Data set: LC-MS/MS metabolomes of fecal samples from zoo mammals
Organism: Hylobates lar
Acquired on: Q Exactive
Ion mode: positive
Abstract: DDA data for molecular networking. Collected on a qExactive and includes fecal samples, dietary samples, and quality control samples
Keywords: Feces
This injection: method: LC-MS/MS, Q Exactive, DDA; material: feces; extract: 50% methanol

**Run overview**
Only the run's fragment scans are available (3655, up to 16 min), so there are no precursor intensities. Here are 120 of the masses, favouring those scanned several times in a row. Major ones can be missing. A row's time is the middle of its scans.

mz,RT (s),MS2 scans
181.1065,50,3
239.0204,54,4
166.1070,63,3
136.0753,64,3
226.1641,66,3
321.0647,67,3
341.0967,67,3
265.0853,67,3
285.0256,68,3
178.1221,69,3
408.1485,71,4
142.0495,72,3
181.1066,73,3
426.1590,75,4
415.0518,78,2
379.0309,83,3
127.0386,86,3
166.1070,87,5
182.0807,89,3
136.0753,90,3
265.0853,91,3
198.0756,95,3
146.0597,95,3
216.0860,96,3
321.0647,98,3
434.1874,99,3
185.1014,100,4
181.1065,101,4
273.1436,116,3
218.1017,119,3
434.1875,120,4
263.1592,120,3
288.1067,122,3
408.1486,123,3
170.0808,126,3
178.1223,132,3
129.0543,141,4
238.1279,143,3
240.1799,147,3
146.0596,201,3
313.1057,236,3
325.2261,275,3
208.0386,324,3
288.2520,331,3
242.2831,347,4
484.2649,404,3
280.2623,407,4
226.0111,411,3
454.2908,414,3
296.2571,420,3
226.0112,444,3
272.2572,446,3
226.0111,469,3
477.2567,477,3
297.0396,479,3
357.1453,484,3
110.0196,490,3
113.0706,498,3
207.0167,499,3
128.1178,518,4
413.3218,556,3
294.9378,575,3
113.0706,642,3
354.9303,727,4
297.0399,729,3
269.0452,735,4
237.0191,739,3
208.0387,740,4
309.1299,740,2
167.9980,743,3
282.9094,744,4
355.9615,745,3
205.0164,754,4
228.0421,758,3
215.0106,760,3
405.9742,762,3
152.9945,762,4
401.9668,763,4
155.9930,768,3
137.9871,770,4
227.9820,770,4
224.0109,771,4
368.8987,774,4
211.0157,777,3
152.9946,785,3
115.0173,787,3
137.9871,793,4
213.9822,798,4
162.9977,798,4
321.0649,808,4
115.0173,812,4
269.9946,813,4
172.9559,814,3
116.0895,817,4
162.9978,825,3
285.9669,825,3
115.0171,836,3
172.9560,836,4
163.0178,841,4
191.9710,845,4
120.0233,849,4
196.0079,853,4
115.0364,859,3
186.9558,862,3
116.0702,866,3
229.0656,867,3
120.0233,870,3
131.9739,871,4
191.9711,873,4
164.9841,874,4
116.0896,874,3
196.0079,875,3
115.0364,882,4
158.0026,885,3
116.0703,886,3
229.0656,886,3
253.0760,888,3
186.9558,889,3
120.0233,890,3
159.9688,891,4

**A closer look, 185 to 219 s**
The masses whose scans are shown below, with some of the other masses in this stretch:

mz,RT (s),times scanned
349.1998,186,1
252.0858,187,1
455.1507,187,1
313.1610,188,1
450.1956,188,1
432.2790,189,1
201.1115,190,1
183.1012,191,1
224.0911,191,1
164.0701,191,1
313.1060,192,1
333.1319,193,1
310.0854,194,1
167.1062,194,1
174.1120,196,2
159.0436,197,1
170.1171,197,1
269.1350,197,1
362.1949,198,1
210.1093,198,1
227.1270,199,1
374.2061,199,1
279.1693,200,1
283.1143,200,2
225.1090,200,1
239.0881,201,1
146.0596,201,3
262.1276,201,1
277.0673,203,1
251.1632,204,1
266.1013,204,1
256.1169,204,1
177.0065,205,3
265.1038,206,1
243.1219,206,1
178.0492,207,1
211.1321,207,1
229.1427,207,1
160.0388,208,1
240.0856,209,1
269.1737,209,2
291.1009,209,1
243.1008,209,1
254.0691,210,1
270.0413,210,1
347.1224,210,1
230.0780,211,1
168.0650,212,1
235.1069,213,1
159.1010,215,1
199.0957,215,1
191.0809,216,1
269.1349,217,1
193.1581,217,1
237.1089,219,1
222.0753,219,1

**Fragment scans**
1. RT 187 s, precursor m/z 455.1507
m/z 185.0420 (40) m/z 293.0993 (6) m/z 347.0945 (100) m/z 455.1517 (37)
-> Assigned ions: 347.0945 C12H20NaO10+, 185.0420 C6H10NaO5+. Ion C19H28NaO11+, likely [M+Na]+ of C19H28O11; structure open. Estimated probability 0.98.
Possible structures for C19H28O11 [M+Na]+ (probability):
  Cc1ccc(OC2OC(CO)C(O)C(O)C2OC2OC(CO)C(O)C(O)C2O)cc1 (in silico) (0.11)
  OCC1OC(OC2C(CO)OC(OCc3ccccc3)C(O)C2O)C(O)C(O)C1O (0.05)
  something else (0.84)

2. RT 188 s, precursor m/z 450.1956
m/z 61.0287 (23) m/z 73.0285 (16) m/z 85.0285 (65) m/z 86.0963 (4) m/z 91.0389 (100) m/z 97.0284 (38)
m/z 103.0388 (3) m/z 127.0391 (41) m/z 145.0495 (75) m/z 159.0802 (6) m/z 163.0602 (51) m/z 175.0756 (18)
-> Comes out with scan 1, and the two masses fit one molecule, C19H28O11, as [M+Na]+ there and [M+NH4]+ here. So this ion is probably C19H32NO11+.

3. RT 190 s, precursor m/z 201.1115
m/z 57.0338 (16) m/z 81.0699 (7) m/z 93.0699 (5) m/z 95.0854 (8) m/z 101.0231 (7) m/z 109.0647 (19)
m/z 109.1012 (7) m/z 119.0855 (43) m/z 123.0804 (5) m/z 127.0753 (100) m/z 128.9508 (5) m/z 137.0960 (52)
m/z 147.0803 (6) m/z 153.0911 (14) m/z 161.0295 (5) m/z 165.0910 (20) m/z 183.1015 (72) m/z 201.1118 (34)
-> The ion is C10H17O4+. Estimated probability 1.00.

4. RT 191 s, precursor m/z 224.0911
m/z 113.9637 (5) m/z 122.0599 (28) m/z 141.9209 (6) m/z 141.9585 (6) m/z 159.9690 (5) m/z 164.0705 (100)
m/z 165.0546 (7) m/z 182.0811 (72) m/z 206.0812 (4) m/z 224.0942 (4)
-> Ion C11H14NO4+, likely [M+H]+ of C11H13NO4; structure open. Estimated probability 0.96. Likely class: Phenylpropanoic acids.
Possible structures for C11H13NO4 [M+H]+ (probability):
  3-(3-acetamido-4-hydroxyphenyl)propanoic acid, CC(=O)Nc1cc(CCC(=O)O)ccc1O (0.26)
  something else (0.74)

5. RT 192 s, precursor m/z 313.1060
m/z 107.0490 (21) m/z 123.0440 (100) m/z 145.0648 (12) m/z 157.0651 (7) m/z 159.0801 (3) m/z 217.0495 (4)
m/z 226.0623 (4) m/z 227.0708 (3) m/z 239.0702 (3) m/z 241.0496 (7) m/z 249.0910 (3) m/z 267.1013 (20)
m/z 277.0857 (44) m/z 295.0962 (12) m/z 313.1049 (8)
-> Assigned product ions: 295.0962 C18H15O4+, 277.0857 C18H13O3+, 267.1013 C17H15O3+, 145.0648 C10H9O+, 123.0440 C7H7O2+, 107.0490 C7H7O+. The ion is C18H17O5+. Estimated probability 1.00.

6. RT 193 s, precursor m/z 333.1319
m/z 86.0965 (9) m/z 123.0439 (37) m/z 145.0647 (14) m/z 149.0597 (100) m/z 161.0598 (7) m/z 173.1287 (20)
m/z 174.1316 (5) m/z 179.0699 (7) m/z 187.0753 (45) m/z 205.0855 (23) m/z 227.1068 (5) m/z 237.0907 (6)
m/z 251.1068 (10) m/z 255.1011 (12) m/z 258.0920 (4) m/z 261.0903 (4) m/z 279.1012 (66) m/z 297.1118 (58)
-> Fragments: 297.1118 C18H17O4+, 279.1012 C18H15O3+, 205.0855 C12H13O3+, 187.0753 C12H11O2+, 149.0597 C9H9O2+, 123.0439 C7H7O2+. The ion is C18H21O6+. Estimated probability 1.00.

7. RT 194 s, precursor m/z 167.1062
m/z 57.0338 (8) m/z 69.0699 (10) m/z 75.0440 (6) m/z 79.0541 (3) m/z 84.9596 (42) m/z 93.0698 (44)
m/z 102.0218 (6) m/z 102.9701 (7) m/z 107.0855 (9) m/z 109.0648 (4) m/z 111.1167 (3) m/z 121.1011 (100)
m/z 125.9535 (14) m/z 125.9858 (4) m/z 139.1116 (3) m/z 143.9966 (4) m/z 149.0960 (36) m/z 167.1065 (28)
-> The ion is C10H15O2+. Estimated probability 0.99.
Possible structures for C10H14O2 [M+H]+ (probability):
  3,6-dimethyl-3a,4,7,7a-tetrahydro-3H-1-benzofuran-2-one, CC1=CCC2C(C1)OC(=O)C2C (0.20)
  Nepetalactone, CC1=COC(=O)C2C(C)CCC12 (0.04)
  CC1=CCC2C(C)C(=O)OCC12 (0.03)
  something else (0.73)

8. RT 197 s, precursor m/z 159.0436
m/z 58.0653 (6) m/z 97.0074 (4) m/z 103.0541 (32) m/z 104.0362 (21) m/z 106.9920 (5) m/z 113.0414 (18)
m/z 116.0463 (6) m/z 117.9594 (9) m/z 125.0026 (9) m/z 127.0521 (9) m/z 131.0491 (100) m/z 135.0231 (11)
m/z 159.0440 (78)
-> The ion is C10H7O2+. Estimated probability 0.96.

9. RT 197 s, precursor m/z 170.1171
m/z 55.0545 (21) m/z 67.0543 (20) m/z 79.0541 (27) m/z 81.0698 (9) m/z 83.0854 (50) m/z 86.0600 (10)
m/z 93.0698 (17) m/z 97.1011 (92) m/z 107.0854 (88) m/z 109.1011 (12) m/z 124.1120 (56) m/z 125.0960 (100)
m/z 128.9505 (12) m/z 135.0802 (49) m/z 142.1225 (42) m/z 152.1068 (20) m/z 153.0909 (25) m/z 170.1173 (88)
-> The ion is C9H16NO2+. Estimated probability 1.00.

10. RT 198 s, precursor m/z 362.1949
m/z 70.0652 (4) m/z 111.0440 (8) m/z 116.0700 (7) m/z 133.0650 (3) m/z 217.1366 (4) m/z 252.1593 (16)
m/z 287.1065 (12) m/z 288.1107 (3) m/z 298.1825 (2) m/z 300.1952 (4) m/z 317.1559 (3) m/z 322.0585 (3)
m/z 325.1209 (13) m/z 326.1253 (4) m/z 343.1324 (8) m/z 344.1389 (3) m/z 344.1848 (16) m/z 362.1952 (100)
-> Mass differences fit H2O to 344.1848. Fragments: 344.1848 C20H26NO4+, 300.1952 C19H26NO2+, 252.1593 C14H22NO3+, 116.0700 C5H10NO2+, 111.0440 C6H7O2+, 70.0652 C4H8N+. Tentative composition C20H28NO5+.

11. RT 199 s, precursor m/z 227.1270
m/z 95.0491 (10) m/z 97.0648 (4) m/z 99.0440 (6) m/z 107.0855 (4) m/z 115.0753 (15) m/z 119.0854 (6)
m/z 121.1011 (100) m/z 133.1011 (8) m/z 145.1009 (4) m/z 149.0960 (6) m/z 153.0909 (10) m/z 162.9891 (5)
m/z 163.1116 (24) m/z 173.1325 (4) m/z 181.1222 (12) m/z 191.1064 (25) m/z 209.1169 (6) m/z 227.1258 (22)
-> Fragments: 191.1064 C12H15O2+, 163.1116 C11H15O+, 121.1011 C9H13+. The ion is C12H19O4+. Estimated probability 1.00.

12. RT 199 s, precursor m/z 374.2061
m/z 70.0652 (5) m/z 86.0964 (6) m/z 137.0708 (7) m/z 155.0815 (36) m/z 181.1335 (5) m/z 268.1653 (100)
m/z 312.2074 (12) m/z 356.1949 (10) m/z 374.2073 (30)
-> Tentative composition C20H28N3O4+. This ion alone may not settle the call. Estimated probability 0.71.

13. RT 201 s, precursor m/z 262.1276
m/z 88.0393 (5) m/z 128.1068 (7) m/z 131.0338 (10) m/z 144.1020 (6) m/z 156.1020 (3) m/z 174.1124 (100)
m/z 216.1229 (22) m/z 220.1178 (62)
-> Fragments: 220.1178 C9H18NO5+, 216.1229 C10H18NO4+, 174.1124 C8H16NO3+, 144.1020 C7H14NO2+, 131.0338 C5H7O4+, 128.1068 C7H14NO+. Ion C11H20NO6+, likely [M+H]+ of C11H19NO6; structure open. Estimated probability 0.99. Likely class: Carboxylic acids and derivatives.

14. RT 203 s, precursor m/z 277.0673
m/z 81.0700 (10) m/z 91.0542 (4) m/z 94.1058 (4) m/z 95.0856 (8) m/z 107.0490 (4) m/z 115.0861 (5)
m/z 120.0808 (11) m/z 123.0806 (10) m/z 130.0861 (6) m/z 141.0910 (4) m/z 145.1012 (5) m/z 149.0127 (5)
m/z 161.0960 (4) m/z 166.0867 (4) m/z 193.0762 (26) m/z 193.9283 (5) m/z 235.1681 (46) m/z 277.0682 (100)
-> Small ions: 123.0806 C8H11O+, 115.0861 C5H11N2O+, 107.0490 C7H7O+, 95.0856 C7H11+, 81.0700 C6H9+.

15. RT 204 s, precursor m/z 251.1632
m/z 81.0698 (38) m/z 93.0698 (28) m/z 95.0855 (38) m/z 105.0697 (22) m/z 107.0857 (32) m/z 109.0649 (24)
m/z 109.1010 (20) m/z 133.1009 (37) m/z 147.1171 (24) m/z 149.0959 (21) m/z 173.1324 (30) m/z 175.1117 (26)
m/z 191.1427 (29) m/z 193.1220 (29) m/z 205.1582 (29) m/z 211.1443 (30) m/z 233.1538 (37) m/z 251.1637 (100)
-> The ion is C15H23O3+. Estimated probability 1.00.

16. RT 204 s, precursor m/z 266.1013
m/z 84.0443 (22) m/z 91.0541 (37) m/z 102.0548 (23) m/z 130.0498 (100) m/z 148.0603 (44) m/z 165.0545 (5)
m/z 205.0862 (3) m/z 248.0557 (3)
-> Level 2: N-Phenylacetylglutamic acid | C13H15NO5 | [M+H]+ | O=C(O)CCC(NC(=O)Cc1ccccc1)C(=O)O A positional isomer or stereoisomer could give the same spectrum. Class: Organic acids and derivatives > Carboxylic acids and derivatives.

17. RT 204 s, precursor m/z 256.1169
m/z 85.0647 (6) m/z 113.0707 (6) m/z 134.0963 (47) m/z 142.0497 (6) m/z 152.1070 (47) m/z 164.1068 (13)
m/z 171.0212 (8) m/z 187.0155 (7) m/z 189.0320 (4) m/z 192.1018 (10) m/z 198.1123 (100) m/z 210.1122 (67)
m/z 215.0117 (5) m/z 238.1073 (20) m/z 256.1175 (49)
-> Fragment formulas: 238.1073 C12H16NO4+, 210.1122 C11H16NO3+, 198.1123 C10H16NO3+, 164.1068 C10H14NO+, 152.1070 C9H14NO+, 134.0963 C9H12N+. Ion C12H18NO5+, likely [M+H]+ of C12H17NO5; structure open. Estimated probability 0.96.

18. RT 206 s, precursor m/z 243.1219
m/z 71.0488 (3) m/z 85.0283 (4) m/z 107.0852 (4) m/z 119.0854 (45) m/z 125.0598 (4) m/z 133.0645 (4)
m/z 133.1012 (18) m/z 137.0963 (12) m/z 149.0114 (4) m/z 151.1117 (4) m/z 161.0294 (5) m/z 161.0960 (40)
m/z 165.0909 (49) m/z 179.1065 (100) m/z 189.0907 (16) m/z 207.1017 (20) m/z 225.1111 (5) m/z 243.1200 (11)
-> Ion C12H19O5+, likely [M+H]+ of C12H18O5; structure open. Estimated probability 0.93.

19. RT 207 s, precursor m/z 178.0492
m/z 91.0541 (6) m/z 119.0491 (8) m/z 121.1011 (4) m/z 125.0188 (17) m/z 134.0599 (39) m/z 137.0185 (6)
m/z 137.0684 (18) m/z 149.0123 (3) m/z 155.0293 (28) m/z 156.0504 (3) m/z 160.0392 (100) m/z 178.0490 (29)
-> Peaks explained: 160.0392 C9H6NO2+, 134.0599 C8H8NO+, 119.0491 C8H7O+, 91.0541 C7H7+. Ion C9H8NO3+, likely [M+H]+ of C9H7NO3; structure open. Estimated probability 0.98.

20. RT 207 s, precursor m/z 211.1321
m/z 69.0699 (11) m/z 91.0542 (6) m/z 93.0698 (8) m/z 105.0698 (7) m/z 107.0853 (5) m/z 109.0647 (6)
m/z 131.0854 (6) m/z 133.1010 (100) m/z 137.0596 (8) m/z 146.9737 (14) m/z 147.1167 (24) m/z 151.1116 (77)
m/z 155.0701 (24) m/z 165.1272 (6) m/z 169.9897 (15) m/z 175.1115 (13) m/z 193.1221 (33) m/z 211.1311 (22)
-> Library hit: Jasmonic acid; C12H18O3; [M+H]+; CCC=CCC1C(=O)CCC1CC(=O)O. Compound class: Lipids and lipid-like molecules > Fatty Acyls.

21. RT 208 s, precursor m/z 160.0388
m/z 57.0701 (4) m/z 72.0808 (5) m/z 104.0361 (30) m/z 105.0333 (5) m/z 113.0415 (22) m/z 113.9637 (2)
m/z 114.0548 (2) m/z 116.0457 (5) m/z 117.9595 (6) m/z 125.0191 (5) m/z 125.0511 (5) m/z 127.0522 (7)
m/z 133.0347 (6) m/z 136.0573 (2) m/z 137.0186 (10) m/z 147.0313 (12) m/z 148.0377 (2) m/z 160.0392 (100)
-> The ion is C9H6NO2+. This ion alone may not settle the call.

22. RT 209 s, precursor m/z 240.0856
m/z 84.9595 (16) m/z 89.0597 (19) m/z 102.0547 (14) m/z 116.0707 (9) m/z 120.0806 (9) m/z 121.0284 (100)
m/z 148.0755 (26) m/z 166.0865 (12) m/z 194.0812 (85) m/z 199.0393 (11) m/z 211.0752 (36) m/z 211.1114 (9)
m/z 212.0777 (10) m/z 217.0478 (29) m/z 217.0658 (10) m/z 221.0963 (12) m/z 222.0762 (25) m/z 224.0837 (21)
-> Mass differences fit H2O to 222.0762, CH2O2 to 194.0812, C2H2O3 to 166.0865. Ion C11H14NO5+, likely [M+H]+ of C11H13NO5; structure open. Estimated probability 0.77. Likely class: Carboxylic acids and derivatives.

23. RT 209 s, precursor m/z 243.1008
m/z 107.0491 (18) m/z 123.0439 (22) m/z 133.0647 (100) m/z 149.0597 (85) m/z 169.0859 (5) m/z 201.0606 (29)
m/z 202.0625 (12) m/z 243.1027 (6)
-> The ion is C15H15O3+. Estimated probability 1.00. Likely class: Isoflavonoids.

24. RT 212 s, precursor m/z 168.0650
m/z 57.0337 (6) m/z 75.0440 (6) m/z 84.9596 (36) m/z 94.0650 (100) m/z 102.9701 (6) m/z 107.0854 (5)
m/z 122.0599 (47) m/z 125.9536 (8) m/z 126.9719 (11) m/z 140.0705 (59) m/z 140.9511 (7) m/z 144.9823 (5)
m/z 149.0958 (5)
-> Mass differences fit CO to 140.0705, CH2O2 to 122.0599, C2H2O3 to 94.0650. Ion C8H10NO3+, likely [M+H]+ of C8H9NO3; structure open. Estimated probability 0.82.

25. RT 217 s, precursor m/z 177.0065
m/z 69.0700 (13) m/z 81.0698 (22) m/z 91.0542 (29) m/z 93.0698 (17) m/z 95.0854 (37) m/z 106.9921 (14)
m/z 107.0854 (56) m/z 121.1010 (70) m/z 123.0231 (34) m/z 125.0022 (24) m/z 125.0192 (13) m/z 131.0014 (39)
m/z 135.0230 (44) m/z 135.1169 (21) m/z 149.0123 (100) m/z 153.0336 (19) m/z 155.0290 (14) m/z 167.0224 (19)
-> Reads as calcium adduct ion (CaC5H8NO2Na+). Estimated probability 0.53.

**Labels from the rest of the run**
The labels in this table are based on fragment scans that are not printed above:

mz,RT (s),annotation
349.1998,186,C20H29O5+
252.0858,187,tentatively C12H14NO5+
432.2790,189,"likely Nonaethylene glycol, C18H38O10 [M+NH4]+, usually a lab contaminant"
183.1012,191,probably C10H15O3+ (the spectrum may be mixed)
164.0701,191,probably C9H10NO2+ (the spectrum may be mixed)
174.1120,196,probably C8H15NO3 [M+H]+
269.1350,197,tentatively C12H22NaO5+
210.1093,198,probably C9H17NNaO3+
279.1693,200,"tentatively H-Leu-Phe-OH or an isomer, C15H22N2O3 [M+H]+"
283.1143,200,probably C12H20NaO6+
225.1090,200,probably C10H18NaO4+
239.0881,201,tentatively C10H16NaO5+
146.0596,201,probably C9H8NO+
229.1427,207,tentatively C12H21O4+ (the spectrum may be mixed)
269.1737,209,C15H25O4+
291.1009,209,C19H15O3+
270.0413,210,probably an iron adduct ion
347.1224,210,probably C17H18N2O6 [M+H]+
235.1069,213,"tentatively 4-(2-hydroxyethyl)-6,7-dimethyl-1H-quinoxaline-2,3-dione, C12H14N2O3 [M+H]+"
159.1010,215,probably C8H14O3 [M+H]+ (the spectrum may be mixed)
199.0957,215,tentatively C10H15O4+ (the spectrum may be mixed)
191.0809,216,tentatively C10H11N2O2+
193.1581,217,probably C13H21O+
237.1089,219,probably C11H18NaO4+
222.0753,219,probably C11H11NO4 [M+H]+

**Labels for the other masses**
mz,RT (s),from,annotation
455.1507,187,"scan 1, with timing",probably [M+Na]+ of the molecule that gives 450.1956 (C19H28O11)
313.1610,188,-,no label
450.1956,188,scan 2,probably C19H28O11 [M+NH4]+
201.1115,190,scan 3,C10H17O4+
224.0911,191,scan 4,probably C11H13NO4 [M+H]+
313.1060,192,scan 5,C18H17O5+
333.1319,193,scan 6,C18H21O6+
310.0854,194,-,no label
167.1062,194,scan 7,C10H15O2+
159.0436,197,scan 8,C10H7O2+
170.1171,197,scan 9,C9H16NO2+
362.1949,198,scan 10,tentatively C20H28NO5+
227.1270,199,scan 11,C12H19O4+
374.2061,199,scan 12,tentatively C20H28N3O4+
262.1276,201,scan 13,probably C11H19NO6 [M+H]+
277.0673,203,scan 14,no label
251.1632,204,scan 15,C15H23O3+
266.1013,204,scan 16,"putatively N-Phenylacetylglutamic acid, C13H15NO5 [M+H]+"
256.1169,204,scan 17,probably C12H17NO5 [M+H]+
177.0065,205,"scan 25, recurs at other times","probably a calcium adduct ion (perhaps background, or a peak's tail)"
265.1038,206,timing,probably [M+Na]+ of the molecule that gives 243.1219 (C12H18O5)
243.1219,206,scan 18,probably C12H18O5 [M+H]+
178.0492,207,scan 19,probably C9H7NO3 [M+H]+
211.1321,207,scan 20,"putatively Jasmonic acid, C12H18O3 [M+H]+"
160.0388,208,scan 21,probably C9H6NO2+
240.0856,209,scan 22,probably C11H13NO5 [M+H]+
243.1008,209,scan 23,C15H15O3+
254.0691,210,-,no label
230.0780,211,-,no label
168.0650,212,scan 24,probably C8H9NO3 [M+H]+
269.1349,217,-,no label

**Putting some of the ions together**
- At 188 s, 2 masses probably come from one molecule, C19H28O11: 450.1956 [M+NH4]+ and 455.1507 [M+Na]+.
- At 206 s, 2 masses probably come from one molecule, C12H18O5: 243.1219 [M+H]+ and 265.1038 [M+Na]+.